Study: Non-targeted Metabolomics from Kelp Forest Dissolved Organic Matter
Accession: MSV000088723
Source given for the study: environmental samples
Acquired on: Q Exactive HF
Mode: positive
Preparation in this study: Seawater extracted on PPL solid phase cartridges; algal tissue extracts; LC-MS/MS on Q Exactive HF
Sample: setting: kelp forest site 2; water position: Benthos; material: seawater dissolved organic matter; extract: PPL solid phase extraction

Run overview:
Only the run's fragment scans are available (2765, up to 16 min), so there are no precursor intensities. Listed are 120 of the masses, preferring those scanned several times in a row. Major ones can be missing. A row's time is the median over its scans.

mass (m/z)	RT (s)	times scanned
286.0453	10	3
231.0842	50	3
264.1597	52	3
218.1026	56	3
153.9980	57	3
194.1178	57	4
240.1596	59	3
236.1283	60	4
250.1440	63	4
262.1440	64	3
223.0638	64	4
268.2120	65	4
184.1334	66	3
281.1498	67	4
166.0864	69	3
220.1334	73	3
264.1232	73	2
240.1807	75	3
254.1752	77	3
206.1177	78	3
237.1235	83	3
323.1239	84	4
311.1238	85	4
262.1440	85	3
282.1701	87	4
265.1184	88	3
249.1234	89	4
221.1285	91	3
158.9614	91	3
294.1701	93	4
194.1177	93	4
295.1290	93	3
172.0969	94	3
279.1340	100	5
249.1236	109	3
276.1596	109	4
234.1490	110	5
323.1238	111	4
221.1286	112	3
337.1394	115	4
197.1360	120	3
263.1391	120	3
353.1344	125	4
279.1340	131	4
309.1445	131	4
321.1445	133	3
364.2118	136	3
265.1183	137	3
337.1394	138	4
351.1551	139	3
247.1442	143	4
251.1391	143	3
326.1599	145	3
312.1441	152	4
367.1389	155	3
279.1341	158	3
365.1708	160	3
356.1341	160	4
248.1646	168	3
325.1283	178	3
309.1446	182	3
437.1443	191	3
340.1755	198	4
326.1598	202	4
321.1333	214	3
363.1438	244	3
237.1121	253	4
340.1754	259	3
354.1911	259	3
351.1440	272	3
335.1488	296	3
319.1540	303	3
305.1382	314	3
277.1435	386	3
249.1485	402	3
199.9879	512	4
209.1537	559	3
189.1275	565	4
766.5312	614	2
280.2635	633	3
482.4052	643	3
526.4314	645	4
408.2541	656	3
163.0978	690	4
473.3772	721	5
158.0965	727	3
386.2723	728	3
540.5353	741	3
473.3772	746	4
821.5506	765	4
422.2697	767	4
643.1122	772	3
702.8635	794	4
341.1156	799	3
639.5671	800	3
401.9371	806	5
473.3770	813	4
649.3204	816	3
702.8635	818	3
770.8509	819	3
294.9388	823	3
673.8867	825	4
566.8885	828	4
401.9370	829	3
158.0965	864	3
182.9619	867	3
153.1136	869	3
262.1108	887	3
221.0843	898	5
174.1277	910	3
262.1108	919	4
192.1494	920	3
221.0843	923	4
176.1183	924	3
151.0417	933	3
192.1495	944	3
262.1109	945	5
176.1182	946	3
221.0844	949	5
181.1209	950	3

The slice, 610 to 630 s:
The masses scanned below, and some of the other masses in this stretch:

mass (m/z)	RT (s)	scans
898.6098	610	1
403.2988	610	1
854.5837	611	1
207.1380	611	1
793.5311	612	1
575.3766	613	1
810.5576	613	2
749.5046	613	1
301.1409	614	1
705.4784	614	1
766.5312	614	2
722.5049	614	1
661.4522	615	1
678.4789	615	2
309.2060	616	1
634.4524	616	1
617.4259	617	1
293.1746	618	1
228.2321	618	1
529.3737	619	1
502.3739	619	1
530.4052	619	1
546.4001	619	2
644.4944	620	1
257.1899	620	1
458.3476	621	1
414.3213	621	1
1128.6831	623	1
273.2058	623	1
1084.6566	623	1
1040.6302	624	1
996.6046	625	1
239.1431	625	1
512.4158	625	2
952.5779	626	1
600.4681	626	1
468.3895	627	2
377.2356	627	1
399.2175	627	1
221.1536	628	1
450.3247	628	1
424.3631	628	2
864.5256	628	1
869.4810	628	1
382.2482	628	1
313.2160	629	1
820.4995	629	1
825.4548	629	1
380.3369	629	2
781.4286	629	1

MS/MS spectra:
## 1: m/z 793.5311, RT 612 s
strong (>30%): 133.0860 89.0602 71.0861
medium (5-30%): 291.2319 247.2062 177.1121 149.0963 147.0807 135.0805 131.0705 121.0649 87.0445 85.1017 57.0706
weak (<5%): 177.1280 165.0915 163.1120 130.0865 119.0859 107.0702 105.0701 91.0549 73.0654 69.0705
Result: Likely CCCCCCCCCc1ccc(OCCOCCOCCOCCOCCOCCOCCOCCOCCOCCOCCOCCOCCO)cc1 (C41H76O14, [M+H]+).
Structure candidates for C41H76O14 [M+H]+, most likely first: CCCCCCCCCc1ccc(OCCOCCOCCOCCOCCOCCOCCOCCOCCOCCOCCOCCOCCO)cc1 (73%); not listed (27%)
Annotated peaks: 57.0706: C4H9+ (*CCCC); 71.0861: C5H11+ (*CCCCC); 85.1017: C6H13+ (*CCCCCC); 87.0445: C4H7O2+; 89.0602: C4H9O2+ (*CCOCCO); 121.0649: C8H9O+; 131.0705: C6H11O3+; 133.0860: C6H13O3+ (*CCOCCOCCO); 135.0805: C9H11O+; 147.0807: C10H11O+; 149.0963: C10H13O+; 163.1120: C11H15O+; 177.1121: C8H17O4+ (*CCOCCOCCOCCO); 247.2062: C17H27O+ (*CCOc1ccc(CCCCCCCCC)cc1); 291.2319: C19H31O2+ (*CCOCCOc1ccc(CCCCCCCCC)cc1)

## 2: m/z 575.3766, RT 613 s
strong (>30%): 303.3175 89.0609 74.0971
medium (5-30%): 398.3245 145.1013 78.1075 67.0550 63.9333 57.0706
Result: The ion is C28H56NaO10+. This ion alone may not settle the call.

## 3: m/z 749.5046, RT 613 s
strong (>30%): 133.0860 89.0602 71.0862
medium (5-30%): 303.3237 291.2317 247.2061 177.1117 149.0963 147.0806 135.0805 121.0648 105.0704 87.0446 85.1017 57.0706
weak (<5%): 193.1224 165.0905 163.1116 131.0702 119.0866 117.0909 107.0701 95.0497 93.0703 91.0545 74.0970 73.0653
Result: Tentatively CCCCCCCCCc1ccc(OCCOCCOCCOCCOCCOCCOCCOCCOCCOCCOCCOCCO)cc1 (C39H72O13, [M+H]+).
Structure candidates for C39H72O13 [M+H]+, most likely first: CCCCCCCCCc1ccc(OCCOCCOCCOCCOCCOCCOCCOCCOCCOCCOCCOCCO)cc1 (63%); not listed (37%)
Annotated peaks: 57.0706: C4H9+; 71.0862: C5H11+; 85.1017: C6H13+; 87.0446: C4H7O2+; 89.0602: C4H9O2+; 105.0704: C8H9+; 121.0648: C8H9O+; 133.0860: C6H13O3+; 135.0805: C9H11O+; 147.0806: C10H11O+; 149.0963: C10H13O+; 163.1116: C11H15O+; 165.0905: C10H13O2+; 177.1117: C8H17O4+; 247.2061: C17H27O+; 291.2317: C19H31O2+

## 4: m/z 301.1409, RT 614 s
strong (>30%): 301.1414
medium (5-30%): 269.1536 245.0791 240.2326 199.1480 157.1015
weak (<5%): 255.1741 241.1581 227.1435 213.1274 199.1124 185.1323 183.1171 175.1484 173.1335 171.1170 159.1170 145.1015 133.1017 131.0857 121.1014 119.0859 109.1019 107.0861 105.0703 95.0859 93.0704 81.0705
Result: C16H22NaO4+; most likely C16H22O4 as [M+Na]+. No structure assigned.
Annotated peaks: 81.0705: C6H9+; 93.0704: C7H9+; 95.0859: C7H11+; 105.0703: C8H9+; 107.0861: C8H11+; 109.1019: C8H13+; 119.0859: C9H11+; 121.1014: C9H13+; 131.0857: C10H11+; 133.1017: C10H13+; 145.1015: C11H13+; 157.1015: C12H13+; 159.1170: C12H15+; 171.1170: C13H15+; 173.1335: C13H17+; 175.1484: C13H19+; 183.1171: C14H15+; 185.1323: C14H17+; 199.1124: C14H15O+; 199.1480: C15H19+; 213.1274: C15H17O+; 227.1435: C16H19O+; 245.0791: C12H14NaO4+ (loss of C4H8); 301.1414: C16H22NaO4+ (precursor)

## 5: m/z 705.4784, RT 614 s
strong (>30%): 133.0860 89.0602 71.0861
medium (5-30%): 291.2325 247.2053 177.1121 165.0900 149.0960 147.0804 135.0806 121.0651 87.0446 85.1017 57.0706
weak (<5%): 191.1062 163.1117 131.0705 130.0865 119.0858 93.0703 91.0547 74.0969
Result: Tentatively CCCCCCCCCc1ccc(OCCOCCOCCOCCOCCOCCOCCOCCOCCOCCOCCO)cc1 or a related isomer (C37H68O12, [M+H]+).
Structure candidates for C37H68O12 [M+H]+, most likely first: CCCCCCCCCc1ccc(OCCOCCOCCOCCOCCOCCOCCOCCOCCOCCOCCO)cc1 (30%); not listed (70%)
Annotated peaks: 57.0706: C4H9+; 71.0861: C5H11+; 85.1017: C6H13+; 87.0446: C4H7O2+; 89.0602: C4H9O2+; 93.0703: C7H9+; 121.0651: C8H9O+; 131.0705: C6H11O3+; 133.0860: C6H13O3+; 135.0806: C9H11O+; 147.0804: C10H11O+; 149.0960: C10H13O+; 163.1117: C11H15O+; 177.1121: C8H17O4+; 247.2053: C17H27O+; 291.2325: C19H31O2+

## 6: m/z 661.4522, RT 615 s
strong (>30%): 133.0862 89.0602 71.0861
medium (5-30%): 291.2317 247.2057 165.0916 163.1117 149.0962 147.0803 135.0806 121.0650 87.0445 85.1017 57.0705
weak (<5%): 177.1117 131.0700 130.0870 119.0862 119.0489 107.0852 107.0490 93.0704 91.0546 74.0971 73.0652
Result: Tentatively CCCCCCCCCc1ccc(OCCOCCOCCOCCOCCOCCOCCOCCOCCOCCO)cc1 or a related isomer (C35H64O11, [M+H]+).
Structure candidates for C35H64O11 [M+H]+, most likely first: CCCCCCCCCc1ccc(OCCOCCOCCOCCOCCOCCOCCOCCOCCOCCO)cc1 (33%); CC(C)CC(C)CC(C)c1ccc(OCCOCCOCCOCCOCCOCCOCCOCCOCCOCCO)cc1 (8%); CC(C)C(C)CC(C)(C)c1ccc(OCCOCCOCCOCCOCCOCCOCCOCCOCCOCCO)cc1 (6%); CCCCCCC(C)(C)c1ccc(OCCOCCOCCOCCOCCOCCOCCOCCOCCOCCO)cc1 (4%); CCCCCCCCCc1ccccc1OCCOCCOCCOCCOCCOCCOCCOCCOCCOCCO (3%); not listed (46%)
Annotated peaks: 57.0705: C4H9+; 71.0861: C5H11+; 73.0652: C4H9O+; 85.1017: C6H13+; 87.0445: C4H7O2+; 89.0602: C4H9O2+; 91.0546: C7H7+; 121.0650: C8H9O+; 133.0862: C6H13O3+; 135.0806: C9H11O+; 147.0803: C10H11O+; 149.0962: C10H13O+; 163.1117: C11H15O+; 165.0916: C10H13O2+; 177.1117: C8H17O4+; 247.2057: C17H27O+; 291.2317: C19H31O2+

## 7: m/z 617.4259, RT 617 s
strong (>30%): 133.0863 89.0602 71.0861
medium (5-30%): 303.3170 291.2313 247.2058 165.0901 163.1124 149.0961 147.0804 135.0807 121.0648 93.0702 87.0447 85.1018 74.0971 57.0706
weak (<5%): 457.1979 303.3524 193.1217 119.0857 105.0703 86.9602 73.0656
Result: Likely Nonoxynol-9, CCCCCCCCCc1ccc(OCCOCCOCCOCCOCCOCCOCCOCCOCCO)cc1 (C33H60O10, [M+H]+).
Structure candidates for C33H60O10 [M+H]+, most likely first: Nonoxynol-9, CCCCCCCCCc1ccc(OCCOCCOCCOCCOCCOCCOCCOCCOCCO)cc1 (73%); CCC(C)CC(C)(CC)c1ccc(OCCOCCOCCOCCOCCOCCOCCOCCOCCO)cc1 (4%); not listed (23%)
Annotated peaks: 57.0706: C4H9+ (*CCCC); 71.0861: C5H11+ (*CCCCC); 73.0656: C4H9O+; 85.1018: C6H13+ (*CCCCCC); 87.0447: C4H7O2+; 89.0602: C4H9O2+ (*CCOCCO); 93.0702: C7H9+; 105.0703: C8H9+; 119.0857: C9H11+; 121.0648: C8H9O+; 133.0863: C6H13O3+ (*CCOCCOCCO); 135.0807: C9H11O+; 147.0804: C10H11O+; 149.0961: C10H13O+; 163.1124: C11H15O+; 247.2058: C17H27O+ (*CCOc1ccc(CCCCCCCCC)cc1)

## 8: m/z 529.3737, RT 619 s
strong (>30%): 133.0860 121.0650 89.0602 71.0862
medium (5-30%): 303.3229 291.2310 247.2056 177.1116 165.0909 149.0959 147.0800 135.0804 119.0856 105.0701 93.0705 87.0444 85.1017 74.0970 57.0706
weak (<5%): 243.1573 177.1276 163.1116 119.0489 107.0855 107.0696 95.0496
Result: Tentatively CCCCCCCCCc1ccc(OCCOCCOCCOCCOCCOCCOCCO)cc1 or a related isomer (C29H52O8, [M+H]+).
Structure candidates for C29H52O8 [M+H]+, most likely first: CCCCCCCCCc1ccc(OCCOCCOCCOCCOCCOCCOCCO)cc1 (43%); CCCCCCC(C)(C)c1ccc(OCCOCCOCCOCCOCCOCCOCCO)cc1 (5%); CCCCCCCCCc1ccccc1OCCOCCOCCOCCOCCOCCOCCO (3%); not listed (49%)
Annotated peaks: 57.0706: C4H9+; 71.0862: C5H11+; 85.1017: C6H13+; 87.0444: C4H7O2+; 93.0705: C7H9+; 95.0496: C6H7O+; 105.0701: C8H9+; 107.0855: C8H11+; 119.0856: C9H11+; 121.0650: C8H9O+; 135.0804: C9H11O+; 147.0800: C10H11O+; 149.0959: C10H13O+; 163.1116: C11H15O+; 165.0909: C10H13O2+; 177.1276: C12H17O+; 247.2056: C17H27O+

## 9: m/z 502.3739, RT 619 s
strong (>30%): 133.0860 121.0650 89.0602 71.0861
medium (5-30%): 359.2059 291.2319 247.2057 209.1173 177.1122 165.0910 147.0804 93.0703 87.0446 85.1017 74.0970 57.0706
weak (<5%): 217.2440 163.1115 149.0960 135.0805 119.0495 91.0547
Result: C27H52NO7+; most likely C27H48O7 as [M+NH4]+. No structure assigned.
Structure candidates for C27H48O7 [M+NH4]+, most likely first: CCCCCCC(C)(C)c1ccc(OCCOCCOCCOCCOCCOCCO)cc1 (21%); CCCCCCCCCc1ccc(OCCOCCOCCOCCOCCOCCO)cc1 (14%); not listed (65%)
Annotated peaks: 57.0706: C4H9+; 71.0861: C5H11+; 85.1017: C6H13+; 87.0446: C4H7O2+; 93.0703: C7H9+; 121.0650: C8H9O+; 147.0804: C10H11O+; 149.0960: C10H13O+; 165.0910: C10H13O2+; 209.1173: C12H17O3+; 247.2057: C17H27O+

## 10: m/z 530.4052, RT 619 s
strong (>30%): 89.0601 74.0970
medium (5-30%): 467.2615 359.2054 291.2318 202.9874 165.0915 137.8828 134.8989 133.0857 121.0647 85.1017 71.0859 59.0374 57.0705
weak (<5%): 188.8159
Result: Tentative formulas, best first: C29H56NO7+, score 0.73. If C29H56NO7+: fragments: 291.2318 C19H31O2+, 165.0915 C10H13O2+, 121.0647 C8H9O+, 85.1017 C6H13+, 74.0970 C4H12N+, 71.0859 C5H11+, 57.0705 C4H9+.

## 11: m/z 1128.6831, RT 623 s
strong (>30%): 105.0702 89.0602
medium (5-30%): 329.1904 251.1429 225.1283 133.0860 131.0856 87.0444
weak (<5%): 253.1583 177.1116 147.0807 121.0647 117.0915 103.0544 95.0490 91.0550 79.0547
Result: Fragments with one fitting formula: 133.0860 C6H13O3+, 131.0856 C10H11+, 105.0702 C8H9+, 89.0602 C4H9O2+, 87.0444 C4H7O2+.

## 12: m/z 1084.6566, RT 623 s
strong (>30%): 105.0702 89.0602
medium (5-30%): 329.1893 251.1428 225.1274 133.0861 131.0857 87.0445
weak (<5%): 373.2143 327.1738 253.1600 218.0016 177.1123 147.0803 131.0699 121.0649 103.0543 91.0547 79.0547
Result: Fragments with one fitting formula: 133.0861 C6H13O3+, 131.0857 C10H11+, 105.0702 C8H9+, 89.0602 C4H9O2+, 87.0445 C4H7O2+.

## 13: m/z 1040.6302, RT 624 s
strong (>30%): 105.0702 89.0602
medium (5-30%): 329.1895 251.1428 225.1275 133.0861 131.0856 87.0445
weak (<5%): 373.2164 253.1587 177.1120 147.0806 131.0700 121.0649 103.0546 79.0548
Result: Fragments with one fitting formula: 133.0861 C6H13O3+, 131.0856 C10H11+, 105.0702 C8H9+, 89.0602 C4H9O2+, 87.0445 C4H7O2+.

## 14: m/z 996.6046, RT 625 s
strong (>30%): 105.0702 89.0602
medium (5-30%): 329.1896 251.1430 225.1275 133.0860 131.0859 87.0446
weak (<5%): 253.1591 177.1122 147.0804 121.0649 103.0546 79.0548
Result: Fragments with one fitting formula: 133.0860 C6H13O3+, 131.0859 C10H11+, 105.0702 C8H9+, 89.0602 C4H9O2+, 87.0446 C4H7O2+.

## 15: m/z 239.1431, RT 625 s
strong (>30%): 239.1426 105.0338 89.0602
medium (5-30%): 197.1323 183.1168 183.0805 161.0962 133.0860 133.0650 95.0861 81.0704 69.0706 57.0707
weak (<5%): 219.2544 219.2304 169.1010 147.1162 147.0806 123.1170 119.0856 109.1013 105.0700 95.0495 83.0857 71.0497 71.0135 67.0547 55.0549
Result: C17H19O+; most likely C17H18O as [M+H]+. No structure assigned.
Structure candidates for C17H18O [M+H]+, most likely first: (4-tert-butylphenyl)-phenylmethanone, CC(C)(C)c1ccc(C(=O)c2ccccc2)cc1 (16%); (3-butan-2-ylphenyl)-phenylmethanone, CCC(C)c1cccc(C(=O)c2ccccc2)c1 (9%); (2-tert-butylphenyl)-phenylmethanone, CC(C)(C)c1ccccc1C(=O)c1ccccc1 (5%); not listed (70%)
Annotated peaks: 57.0707: C4H9+; 69.0706: C5H9+; 81.0704: C6H9+; 95.0861: C7H11+; 105.0338: C7H5O+; 109.1013: C8H13+; 133.0650: C9H9O+; 161.0962: C11H13O+ (loss of C6H6); 183.0805: C13H11O+ (loss of C4H8); 183.1168: C14H15+ (loss of C3H4O); 197.1323: C15H17+ (loss of C2H2O); 239.1426: C17H19O+ (precursor)

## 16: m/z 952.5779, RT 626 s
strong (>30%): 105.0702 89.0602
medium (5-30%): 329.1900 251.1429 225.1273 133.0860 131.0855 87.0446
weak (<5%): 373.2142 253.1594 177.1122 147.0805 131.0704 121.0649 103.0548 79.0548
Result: Fragments with one fitting formula: 133.0860 C6H13O3+, 131.0855 C10H11+, 105.0702 C8H9+, 89.0602 C4H9O2+, 87.0446 C4H7O2+.

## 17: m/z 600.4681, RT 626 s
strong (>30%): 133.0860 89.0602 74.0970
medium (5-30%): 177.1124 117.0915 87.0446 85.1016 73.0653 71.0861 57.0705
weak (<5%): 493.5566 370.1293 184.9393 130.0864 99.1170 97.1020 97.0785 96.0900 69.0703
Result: The ion is C30H66NO10+.
Annotated peaks: 57.0705: C4H9+; 71.0861: C5H11+; 73.0653: C4H9O+; 85.1016: C6H13+; 87.0446: C4H7O2+; 89.0602: C4H9O2+; 117.0915: C6H13O2+; 133.0860: C6H13O3+; 177.1124: C8H17O4+

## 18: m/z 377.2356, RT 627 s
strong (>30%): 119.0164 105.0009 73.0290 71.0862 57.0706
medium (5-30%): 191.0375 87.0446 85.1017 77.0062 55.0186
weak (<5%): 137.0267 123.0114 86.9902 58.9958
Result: C19H37O5S+; most likely C19H36O5S as [M+H]+. No structure assigned.
Annotated peaks: 55.0186: C3H3O+; 57.0706: C4H9+; 71.0862: C5H11+; 73.0290: C3H5O2+; 77.0062: C2H5OS+; 85.1017: C6H13+; 87.0446: C4H7O2+; 105.0009: C3H5O2S+; 119.0164: C4H7O2S+; 191.0375: C7H11O4S+

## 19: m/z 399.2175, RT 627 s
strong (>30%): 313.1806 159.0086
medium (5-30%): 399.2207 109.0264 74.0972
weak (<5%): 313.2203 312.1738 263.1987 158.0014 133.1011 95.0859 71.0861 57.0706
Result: Comes out with scan 18, and the two masses fit one molecule, C19H36O5S, as [M+H]+ there and [M+Na]+ here. That would make the ion C19H36NaO5S+.
Annotated peaks: 109.0264: C4H6NaO2+; 263.1987: C15H28NaO2+; 313.1806: C15H30NaO3S+ (loss of C4H6O2); 399.2207: C19H36NaO5S+ (precursor)

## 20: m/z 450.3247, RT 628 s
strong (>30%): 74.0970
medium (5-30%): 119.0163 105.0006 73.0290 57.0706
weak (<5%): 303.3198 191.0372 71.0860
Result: Tentative formulas, best first: C23H48NO5S+, score 0.73. If C23H48NO5S+: assigned product ions: 119.0163 C4H7O2S+, 105.0006 C3H5O2S+, 74.0970 C4H12N+, 73.0290 C3H5O2+, 57.0706 C4H9+.

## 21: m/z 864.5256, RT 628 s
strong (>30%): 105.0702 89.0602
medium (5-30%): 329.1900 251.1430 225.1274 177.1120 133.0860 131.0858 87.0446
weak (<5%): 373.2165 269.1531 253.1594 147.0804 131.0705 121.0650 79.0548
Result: Fragments with one fitting formula: 133.0860 C6H13O3+, 131.0858 C10H11+, 105.0702 C8H9+, 89.0602 C4H9O2+, 87.0446 C4H7O2+.

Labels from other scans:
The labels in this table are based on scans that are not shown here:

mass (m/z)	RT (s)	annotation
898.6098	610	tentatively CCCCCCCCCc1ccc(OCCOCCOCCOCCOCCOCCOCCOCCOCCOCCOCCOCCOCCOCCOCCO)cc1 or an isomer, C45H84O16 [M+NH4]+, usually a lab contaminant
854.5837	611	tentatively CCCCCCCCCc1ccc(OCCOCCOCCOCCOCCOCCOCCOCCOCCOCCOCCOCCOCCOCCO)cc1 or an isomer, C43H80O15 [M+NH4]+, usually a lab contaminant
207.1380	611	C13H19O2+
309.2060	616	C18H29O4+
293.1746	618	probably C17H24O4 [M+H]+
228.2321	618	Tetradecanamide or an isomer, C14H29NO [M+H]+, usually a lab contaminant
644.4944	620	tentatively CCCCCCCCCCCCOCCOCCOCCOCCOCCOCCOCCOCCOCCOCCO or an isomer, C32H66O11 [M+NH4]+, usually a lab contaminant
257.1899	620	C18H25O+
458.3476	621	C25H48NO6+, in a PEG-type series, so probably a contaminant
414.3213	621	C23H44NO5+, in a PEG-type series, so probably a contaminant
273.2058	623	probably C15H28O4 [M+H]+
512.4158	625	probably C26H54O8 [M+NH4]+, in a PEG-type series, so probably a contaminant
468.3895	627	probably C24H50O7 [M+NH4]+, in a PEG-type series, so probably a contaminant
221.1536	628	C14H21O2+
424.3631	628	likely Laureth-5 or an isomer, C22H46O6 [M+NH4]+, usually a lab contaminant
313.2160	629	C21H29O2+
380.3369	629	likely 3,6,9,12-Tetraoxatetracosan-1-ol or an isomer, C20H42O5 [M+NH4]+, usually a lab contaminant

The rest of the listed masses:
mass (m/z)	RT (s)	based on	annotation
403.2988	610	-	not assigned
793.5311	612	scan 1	likely CCCCCCCCCc1ccc(OCCOCCOCCOCCOCCOCCOCCOCCOCCOCCOCCOCCOCCO)cc1, C41H76O14 [M+H]+, usually a lab contaminant
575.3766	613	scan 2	probably C28H56NaO10+
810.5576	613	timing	probably [M+NH4]+ of the molecule that gives 793.5311 (C41H76O14), usually a lab contaminant
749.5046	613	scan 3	tentatively CCCCCCCCCc1ccc(OCCOCCOCCOCCOCCOCCOCCOCCOCCOCCOCCOCCO)cc1, C39H72O13 [M+H]+, usually a lab contaminant
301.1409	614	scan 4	probably C16H22O4 [M+Na]+
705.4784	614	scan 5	tentatively CCCCCCCCCc1ccc(OCCOCCOCCOCCOCCOCCOCCOCCOCCOCCOCCO)cc1 or an isomer, C37H68O12 [M+H]+, usually a lab contaminant
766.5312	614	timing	probably [M+NH4]+ of the molecule that gives 749.5046 (C39H72O13), usually a lab contaminant
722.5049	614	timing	probably [M+NH4]+ of the molecule that gives 705.4784 (C37H68O12), usually a lab contaminant
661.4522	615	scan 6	tentatively CCCCCCCCCc1ccc(OCCOCCOCCOCCOCCOCCOCCOCCOCCOCCO)cc1 or an isomer, C35H64O11 [M+H]+, usually a lab contaminant
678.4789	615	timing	probably [M+NH4]+ of the molecule that gives 661.4522 (C35H64O11), usually a lab contaminant
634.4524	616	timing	probably [M+NH4]+ of the molecule that gives 617.4259 (likely Nonoxynol-9), usually a lab contaminant
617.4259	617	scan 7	likely Nonoxynol-9, C33H60O10 [M+H]+, usually a lab contaminant
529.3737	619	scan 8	tentatively CCCCCCCCCc1ccc(OCCOCCOCCOCCOCCOCCOCCO)cc1 or an isomer, C29H52O8 [M+H]+, usually a lab contaminant
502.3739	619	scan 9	probably C27H48O7 [M+NH4]+, in a PEG-type series, so probably a contaminant
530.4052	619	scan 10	not assigned
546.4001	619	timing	probably [M+NH4]+ of the molecule that gives 529.3737 (tentatively CCCCCCCCCc1ccc(OCCOCCOCCOCCOCCOCCOCCO)cc1 or an isomer), usually a lab contaminant
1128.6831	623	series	likely an ethoxylated polymer, in a series with steps of C2H4O
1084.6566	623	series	likely an ethoxylated polymer, in a series with steps of C2H4O
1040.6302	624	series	likely an ethoxylated polymer, in a series with steps of C2H4O
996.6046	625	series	likely an ethoxylated polymer, in a series with steps of C2H4O
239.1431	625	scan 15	probably C17H18O [M+H]+
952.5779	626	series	likely an ethoxylated polymer, in a series with steps of C2H4O
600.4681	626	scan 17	C30H66NO10+, in a PEG-type series, so probably a contaminant
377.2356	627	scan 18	probably C19H36O5S [M+H]+
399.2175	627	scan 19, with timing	probably [M+Na]+ of the molecule that gives 377.2356 (C19H36O5S)
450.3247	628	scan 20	not assigned
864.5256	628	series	likely an ethoxylated polymer, in a series with steps of C2H4O
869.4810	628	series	likely an ethoxylated polymer, in a series with steps of C2H4O
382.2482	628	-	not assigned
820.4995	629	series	likely an ethoxylated polymer, in a series with steps of C2H4O
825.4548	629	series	likely an ethoxylated polymer, in a series with steps of C2H4O
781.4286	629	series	likely an ethoxylated polymer, in a series with steps of C2H4O

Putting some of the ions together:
- At 612 s, 2 masses probably come from one molecule, likely CCCCCCCCCc1ccc(OCCOCCOCCOCCOCCOCCOCCOCCOCCOCCOCCOCCOCCO)cc1 (C41H76O14), usually a lab contaminant: 793.5311 [M+H]+ and 810.5576 [M+NH4]+.
- At 613 s, 2 masses probably come from one molecule, tentatively CCCCCCCCCc1ccc(OCCOCCOCCOCCOCCOCCOCCOCCOCCOCCOCCOCCO)cc1 (C39H72O13), usually a lab contaminant: 749.5046 [M+H]+ and 766.5312 [M+NH4]+.
- At 614 s, 2 masses probably come from one molecule, tentatively CCCCCCCCCc1ccc(OCCOCCOCCOCCOCCOCCOCCOCCOCCOCCOCCO)cc1 or an isomer (C37H68O12), usually a lab contaminant: 705.4784 [M+H]+ and 722.5049 [M+NH4]+.
- At 615 s, 2 masses probably come from one molecule, tentatively CCCCCCCCCc1ccc(OCCOCCOCCOCCOCCOCCOCCOCCOCCOCCO)cc1 or an isomer (C35H64O11), usually a lab contaminant: 661.4522 [M+H]+ and 678.4789 [M+NH4]+.
- At 617 s, 2 masses probably come from one molecule, likely Nonoxynol-9 (C33H60O10), usually a lab contaminant: 617.4259 [M+H]+ and 634.4524 [M+NH4]+.
- At 619 s, 2 masses probably come from one molecule, tentatively CCCCCCCCCc1ccc(OCCOCCOCCOCCOCCOCCOCCO)cc1 or an isomer (C29H52O8), usually a lab contaminant: 529.3737 [M+H]+ and 546.4001 [M+NH4]+.
- At 627 s, 2 masses probably come from one molecule, C19H36O5S: 377.2356 [M+H]+ and 399.2175 [M+Na]+.